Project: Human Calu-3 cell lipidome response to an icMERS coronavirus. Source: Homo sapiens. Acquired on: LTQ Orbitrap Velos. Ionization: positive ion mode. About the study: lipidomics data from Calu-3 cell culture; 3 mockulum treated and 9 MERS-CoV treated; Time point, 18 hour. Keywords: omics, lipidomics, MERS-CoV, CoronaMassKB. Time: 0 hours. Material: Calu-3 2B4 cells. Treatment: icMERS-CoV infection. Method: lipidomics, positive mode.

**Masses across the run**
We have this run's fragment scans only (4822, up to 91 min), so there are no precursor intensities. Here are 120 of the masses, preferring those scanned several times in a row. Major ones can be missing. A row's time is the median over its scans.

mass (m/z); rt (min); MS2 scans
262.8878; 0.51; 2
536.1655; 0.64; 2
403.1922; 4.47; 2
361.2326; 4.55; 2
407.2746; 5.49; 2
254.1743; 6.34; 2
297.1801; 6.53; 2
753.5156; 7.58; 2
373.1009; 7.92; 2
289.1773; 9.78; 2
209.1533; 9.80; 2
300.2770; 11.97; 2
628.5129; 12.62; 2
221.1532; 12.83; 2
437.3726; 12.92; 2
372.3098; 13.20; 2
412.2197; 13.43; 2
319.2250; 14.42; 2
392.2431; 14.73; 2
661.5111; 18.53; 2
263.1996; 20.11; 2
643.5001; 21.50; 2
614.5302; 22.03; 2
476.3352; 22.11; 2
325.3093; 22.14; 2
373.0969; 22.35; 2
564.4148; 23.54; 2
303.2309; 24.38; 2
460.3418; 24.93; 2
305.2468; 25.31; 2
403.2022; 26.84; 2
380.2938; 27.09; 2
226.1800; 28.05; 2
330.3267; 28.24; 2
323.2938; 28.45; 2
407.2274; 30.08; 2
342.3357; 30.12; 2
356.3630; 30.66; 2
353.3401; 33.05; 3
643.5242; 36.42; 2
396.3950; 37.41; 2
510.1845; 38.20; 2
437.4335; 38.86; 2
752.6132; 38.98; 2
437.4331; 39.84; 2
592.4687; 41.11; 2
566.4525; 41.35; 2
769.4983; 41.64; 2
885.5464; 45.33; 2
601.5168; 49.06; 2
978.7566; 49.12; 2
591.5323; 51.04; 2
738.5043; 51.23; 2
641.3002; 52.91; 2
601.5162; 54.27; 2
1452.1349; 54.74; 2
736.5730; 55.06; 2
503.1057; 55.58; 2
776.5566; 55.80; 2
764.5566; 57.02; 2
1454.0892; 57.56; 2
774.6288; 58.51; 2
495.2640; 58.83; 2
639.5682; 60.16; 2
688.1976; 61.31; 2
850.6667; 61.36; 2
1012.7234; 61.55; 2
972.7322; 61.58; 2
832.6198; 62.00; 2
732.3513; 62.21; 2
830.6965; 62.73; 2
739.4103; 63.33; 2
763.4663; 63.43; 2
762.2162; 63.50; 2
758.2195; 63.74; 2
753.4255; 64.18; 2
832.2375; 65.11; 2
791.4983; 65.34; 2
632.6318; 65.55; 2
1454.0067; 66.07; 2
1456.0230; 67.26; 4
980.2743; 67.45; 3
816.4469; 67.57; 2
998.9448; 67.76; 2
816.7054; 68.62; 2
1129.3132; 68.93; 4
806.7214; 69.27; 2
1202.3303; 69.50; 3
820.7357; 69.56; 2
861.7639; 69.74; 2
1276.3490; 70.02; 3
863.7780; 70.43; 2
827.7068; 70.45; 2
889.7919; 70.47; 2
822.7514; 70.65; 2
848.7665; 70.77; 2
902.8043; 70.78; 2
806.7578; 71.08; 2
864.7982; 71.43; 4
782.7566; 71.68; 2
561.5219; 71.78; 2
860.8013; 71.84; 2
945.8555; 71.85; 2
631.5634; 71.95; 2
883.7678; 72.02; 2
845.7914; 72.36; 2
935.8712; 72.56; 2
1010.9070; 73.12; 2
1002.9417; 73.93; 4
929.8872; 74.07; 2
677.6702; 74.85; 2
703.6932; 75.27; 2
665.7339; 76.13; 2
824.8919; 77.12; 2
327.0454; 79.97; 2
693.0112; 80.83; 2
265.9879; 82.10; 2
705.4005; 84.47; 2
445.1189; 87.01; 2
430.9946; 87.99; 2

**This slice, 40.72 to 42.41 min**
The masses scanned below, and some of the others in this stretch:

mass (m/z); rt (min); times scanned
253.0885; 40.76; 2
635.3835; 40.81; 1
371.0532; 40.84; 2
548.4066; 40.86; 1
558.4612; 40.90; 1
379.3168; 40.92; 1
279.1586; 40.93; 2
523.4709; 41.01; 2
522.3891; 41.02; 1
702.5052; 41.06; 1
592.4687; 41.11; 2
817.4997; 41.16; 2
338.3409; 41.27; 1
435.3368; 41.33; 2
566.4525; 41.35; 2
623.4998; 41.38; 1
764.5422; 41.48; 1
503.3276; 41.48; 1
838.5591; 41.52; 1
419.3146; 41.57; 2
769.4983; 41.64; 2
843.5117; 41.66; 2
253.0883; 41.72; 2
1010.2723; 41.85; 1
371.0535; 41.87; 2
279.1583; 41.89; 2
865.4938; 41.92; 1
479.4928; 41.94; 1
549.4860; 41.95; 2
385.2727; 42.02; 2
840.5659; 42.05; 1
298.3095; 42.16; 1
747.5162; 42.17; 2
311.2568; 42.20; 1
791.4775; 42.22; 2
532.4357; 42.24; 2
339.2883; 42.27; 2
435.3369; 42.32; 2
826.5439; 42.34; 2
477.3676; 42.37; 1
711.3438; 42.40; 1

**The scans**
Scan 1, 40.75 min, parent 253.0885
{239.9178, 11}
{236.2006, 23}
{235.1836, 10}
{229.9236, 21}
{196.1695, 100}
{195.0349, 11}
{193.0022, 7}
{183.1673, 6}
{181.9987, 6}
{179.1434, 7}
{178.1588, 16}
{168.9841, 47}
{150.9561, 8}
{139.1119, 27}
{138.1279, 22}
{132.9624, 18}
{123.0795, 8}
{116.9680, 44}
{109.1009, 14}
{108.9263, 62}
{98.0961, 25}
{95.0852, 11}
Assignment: Small ions: 139.1119 C9H15O+, 109.1009 C8H13+, 95.0852 C7H11+.

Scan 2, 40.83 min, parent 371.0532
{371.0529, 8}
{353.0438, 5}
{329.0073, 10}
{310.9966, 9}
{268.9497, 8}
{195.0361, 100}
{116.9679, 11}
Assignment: Likely metal adduct ion. This scan alone may not settle the call.

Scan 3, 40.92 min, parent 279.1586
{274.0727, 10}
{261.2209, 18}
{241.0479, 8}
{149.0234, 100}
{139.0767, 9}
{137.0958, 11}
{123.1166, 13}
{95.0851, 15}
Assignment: C16H23O4+; most likely C16H22O4 as [M+H]+. No structure assigned. Likely class: Benzene and substituted derivatives.
Fragment ions:
149.0234 C8H5O3+
137.0958 C9H13O+
123.1166 C9H15+
95.0851 C7H11+

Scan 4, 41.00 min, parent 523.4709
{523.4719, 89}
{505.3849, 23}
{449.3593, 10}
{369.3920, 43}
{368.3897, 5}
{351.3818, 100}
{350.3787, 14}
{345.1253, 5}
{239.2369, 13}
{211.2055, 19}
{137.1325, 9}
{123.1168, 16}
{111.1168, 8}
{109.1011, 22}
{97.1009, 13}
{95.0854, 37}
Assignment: Small ions: 137.1325 C10H17+, 123.1168 C9H15+, 111.1168 C8H15+, 109.1011 C8H13+, 97.1009 C7H13+, 95.0854 C7H11+.

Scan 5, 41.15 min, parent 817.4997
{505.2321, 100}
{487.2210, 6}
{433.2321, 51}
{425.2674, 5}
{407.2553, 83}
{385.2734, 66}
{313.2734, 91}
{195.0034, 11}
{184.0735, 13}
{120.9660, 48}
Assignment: Ion formula probably C44H75NaO10P+.
Fragment ions:
505.2321 C25H39NaO7P+
487.2210 C25H37NaO6P+
433.2321 C19H39NaO7P+
385.2734 C25H37O3+
313.2734 C19H37O3+
195.0034 C3H9NaO6P+

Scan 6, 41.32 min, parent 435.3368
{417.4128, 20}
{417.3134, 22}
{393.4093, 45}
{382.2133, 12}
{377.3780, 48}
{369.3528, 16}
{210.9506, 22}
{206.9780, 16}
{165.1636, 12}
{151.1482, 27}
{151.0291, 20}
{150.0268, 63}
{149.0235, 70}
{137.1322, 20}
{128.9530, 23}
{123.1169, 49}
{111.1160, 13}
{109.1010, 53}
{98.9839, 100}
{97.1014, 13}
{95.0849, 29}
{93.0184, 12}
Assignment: Small ions: 165.1636 C12H21+, 151.1482 C11H19+, 137.1322 C10H17+, 123.1169 C9H15+, 109.1010 C8H13+, 97.1014 C7H13+, 95.0849 C7H11+.

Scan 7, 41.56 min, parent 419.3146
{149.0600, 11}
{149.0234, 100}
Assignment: C26H43O4+; most likely C26H42O4 as [M+H]+. No structure assigned. Likely class: Benzene and substituted derivatives.
Fragment ions:
149.0600 C9H9O2+
149.0234 C8H5O3+

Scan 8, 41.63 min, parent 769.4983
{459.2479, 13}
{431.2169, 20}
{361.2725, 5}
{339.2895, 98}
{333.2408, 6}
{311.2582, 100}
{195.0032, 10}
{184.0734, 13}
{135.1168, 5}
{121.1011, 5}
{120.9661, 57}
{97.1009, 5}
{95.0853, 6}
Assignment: Ion formula probably C40H75NaO10P+. Likely class: Glycerophospholipids.
Fragment ions:
459.2479 C21H41NaO7P+
431.2169 C19H37NaO7P+
339.2895 C21H39O3+
311.2582 C19H35O3+
195.0032 C3H9NaO6P+
135.1168 C10H15+
121.1011 C9H13+
97.1009 C7H13+
95.0853 C7H11+

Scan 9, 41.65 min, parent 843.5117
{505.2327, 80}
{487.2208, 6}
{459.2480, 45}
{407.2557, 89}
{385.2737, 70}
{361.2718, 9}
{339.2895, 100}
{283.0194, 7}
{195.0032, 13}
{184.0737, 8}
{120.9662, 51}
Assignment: Ion formula probably C46H77NaO10P+.
Fragment ions:
487.2208 C25H37NaO6P+
459.2480 C21H41NaO7P+
385.2737 C25H37O3+
361.2718 C21H38NaO3+
339.2895 C21H39O3+
283.0194 C6H13NaO9P+
195.0032 C3H9NaO6P+

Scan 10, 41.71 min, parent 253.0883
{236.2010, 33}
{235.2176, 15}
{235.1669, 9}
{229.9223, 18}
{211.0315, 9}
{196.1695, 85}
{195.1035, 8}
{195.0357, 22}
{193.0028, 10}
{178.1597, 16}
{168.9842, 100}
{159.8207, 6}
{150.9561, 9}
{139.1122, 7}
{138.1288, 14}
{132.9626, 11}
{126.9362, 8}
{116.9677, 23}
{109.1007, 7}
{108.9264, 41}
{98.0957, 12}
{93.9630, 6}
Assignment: Small ions: 139.1122 C9H15O+, 109.1007 C8H13+.

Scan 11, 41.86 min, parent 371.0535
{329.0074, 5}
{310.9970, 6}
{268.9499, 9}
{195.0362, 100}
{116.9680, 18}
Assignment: Likely metal adduct ion.

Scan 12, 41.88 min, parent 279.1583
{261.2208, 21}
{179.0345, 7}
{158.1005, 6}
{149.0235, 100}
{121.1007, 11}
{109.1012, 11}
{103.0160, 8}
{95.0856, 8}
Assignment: C16H23O4+; most likely C16H22O4 as [M+H]+. No structure assigned. Likely class: Benzene and substituted derivatives.
Fragment ions:
179.0345 C9H7O4+
149.0235 C8H5O3+
121.1007 C9H13+
109.1012 C8H13+
95.0856 C7H11+

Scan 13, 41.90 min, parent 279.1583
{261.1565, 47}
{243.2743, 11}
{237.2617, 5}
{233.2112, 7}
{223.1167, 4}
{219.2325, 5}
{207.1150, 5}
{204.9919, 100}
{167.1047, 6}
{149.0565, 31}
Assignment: Composition C16H23O4+; not identified further. This scan alone may not settle the call. Some main peaks are unassigned, so the spectrum may be mixed.

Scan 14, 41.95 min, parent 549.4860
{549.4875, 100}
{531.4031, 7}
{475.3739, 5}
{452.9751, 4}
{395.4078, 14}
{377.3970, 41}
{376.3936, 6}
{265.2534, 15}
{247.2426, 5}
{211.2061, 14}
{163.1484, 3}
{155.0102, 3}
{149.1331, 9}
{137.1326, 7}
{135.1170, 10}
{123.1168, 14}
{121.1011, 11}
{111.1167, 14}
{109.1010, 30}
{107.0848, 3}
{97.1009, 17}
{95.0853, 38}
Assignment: Composition C35H65O4+; not identified further.
Fragment ions:
549.4875 C35H65O4+ (precursor)
265.2534 C18H33O+
247.2426 C18H31+
211.2061 C14H27O+
163.1484 C12H19+
149.1331 C11H17+
137.1326 C10H17+
135.1170 C10H15+
123.1168 C9H15+
121.1011 C9H13+
111.1167 C8H15+
109.1010 C8H13+
107.0848 C8H11+
97.1009 C7H13+
95.0853 C7H11+

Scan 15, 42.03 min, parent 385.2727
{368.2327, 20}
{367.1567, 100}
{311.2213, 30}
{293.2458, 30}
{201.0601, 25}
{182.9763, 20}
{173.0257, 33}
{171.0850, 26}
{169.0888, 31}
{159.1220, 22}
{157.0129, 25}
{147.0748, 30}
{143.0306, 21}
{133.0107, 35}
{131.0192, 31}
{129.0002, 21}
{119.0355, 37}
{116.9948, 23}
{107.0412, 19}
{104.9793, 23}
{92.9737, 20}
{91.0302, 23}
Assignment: Composition C25H37O3+; not identified further. This scan alone may not settle the call. Some main peaks are unassigned, so the spectrum may be mixed.

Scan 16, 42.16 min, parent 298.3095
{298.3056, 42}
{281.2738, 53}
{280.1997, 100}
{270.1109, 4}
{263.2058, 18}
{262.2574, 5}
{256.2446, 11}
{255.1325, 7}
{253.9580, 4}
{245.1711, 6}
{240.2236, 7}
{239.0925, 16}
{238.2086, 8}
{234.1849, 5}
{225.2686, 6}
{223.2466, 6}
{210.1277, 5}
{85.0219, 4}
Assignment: Ion formula probably C19H40NO+. Some main peaks are unassigned, so the spectrum may be mixed.

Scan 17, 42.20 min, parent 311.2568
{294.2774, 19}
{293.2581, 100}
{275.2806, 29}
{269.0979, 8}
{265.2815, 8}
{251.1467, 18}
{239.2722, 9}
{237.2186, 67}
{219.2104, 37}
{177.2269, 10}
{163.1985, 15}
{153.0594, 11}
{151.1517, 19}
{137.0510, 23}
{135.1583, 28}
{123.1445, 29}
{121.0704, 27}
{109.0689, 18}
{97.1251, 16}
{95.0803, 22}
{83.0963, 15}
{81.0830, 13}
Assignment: Ion formula probably C19H35O3+. Some main peaks are unassigned, so the spectrum may be mixed.

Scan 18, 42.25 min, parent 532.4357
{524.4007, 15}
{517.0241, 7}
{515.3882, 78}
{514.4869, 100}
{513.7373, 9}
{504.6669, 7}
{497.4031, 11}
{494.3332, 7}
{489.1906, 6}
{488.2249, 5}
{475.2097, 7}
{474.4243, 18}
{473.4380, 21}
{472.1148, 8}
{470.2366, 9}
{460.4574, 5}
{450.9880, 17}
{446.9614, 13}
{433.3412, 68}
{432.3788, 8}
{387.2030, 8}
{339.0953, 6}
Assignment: Ion formula probably C33H58NO4+. This scan alone may not settle the call. Some main peaks are unassigned, so the spectrum may be mixed.

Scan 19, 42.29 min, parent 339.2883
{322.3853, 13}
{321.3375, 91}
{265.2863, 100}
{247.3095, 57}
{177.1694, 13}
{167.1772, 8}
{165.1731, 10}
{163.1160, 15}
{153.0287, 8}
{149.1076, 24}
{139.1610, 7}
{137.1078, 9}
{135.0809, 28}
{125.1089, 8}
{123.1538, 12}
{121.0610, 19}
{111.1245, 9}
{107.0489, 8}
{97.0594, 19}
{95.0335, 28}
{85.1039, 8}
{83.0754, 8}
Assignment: Composition C21H39O3+; not identified further. This scan alone may not settle the call. Some main peaks are unassigned, so the spectrum may be mixed.

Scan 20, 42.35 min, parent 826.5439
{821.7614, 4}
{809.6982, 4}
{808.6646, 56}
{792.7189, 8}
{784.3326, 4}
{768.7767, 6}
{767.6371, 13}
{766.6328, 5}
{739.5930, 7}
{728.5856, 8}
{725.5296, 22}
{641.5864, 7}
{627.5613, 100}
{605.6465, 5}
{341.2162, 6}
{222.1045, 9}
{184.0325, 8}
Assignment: Ion formula probably C48H76NO10+. Another ion of the same compound would help confirm this.

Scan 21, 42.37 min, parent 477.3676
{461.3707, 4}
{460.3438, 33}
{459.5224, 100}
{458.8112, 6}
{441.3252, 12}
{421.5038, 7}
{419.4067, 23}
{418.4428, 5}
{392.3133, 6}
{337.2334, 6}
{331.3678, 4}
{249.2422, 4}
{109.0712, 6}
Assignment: Ion formula probably C28H49N2O4+. This scan alone may not settle the call.

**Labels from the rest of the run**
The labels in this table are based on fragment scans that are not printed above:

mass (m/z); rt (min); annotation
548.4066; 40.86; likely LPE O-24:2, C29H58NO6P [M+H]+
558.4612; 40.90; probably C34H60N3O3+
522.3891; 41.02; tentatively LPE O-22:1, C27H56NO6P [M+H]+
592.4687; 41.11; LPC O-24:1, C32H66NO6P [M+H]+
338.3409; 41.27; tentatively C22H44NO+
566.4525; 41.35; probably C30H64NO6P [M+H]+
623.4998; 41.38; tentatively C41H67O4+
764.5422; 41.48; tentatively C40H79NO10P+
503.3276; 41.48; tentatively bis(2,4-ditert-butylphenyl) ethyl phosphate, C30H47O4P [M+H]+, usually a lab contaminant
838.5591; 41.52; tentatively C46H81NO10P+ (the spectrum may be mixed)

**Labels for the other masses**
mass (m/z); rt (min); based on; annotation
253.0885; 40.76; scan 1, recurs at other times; unknown (perhaps background, or a peak's tail)
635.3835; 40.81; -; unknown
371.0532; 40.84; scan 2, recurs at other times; probably a metal adduct ion (perhaps background, or a peak's tail)
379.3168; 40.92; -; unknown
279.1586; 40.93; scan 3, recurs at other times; probably C16H22O4 [M+H]+ (perhaps background, or a peak's tail)
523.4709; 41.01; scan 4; unknown
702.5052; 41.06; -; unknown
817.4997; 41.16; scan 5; tentatively C44H75NaO10P+
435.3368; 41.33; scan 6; unknown
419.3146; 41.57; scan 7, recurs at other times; probably C26H42O4 [M+H]+ (perhaps background, or a peak's tail)
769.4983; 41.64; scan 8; tentatively C40H75NaO10P+
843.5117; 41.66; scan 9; tentatively C46H77NaO10P+
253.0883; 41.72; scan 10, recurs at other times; unknown (perhaps background, or a peak's tail)
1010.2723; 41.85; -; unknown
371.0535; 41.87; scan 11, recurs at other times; probably a metal adduct ion (perhaps background, or a peak's tail)
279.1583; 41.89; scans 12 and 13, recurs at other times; probably C16H22O4 [M+H]+ (perhaps background, or a peak's tail)
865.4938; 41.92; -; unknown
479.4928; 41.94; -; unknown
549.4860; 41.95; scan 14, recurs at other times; C35H65O4+ (perhaps background, or a peak's tail)
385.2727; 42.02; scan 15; probably C25H37O3+ (the spectrum may be mixed)
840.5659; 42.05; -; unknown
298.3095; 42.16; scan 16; tentatively C19H40NO+ (the spectrum may be mixed)
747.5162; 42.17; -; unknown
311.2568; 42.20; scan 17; tentatively C19H35O3+ (the spectrum may be mixed)
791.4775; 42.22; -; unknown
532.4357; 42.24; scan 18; tentatively C33H58NO4+ (the spectrum may be mixed)
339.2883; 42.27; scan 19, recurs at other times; probably C21H39O3+ (the spectrum may be mixed) (perhaps background, or a peak's tail)
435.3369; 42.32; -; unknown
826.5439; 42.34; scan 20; tentatively C48H76NO10+
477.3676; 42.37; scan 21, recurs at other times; tentatively C28H49N2O4+ (perhaps background, or a peak's tail)
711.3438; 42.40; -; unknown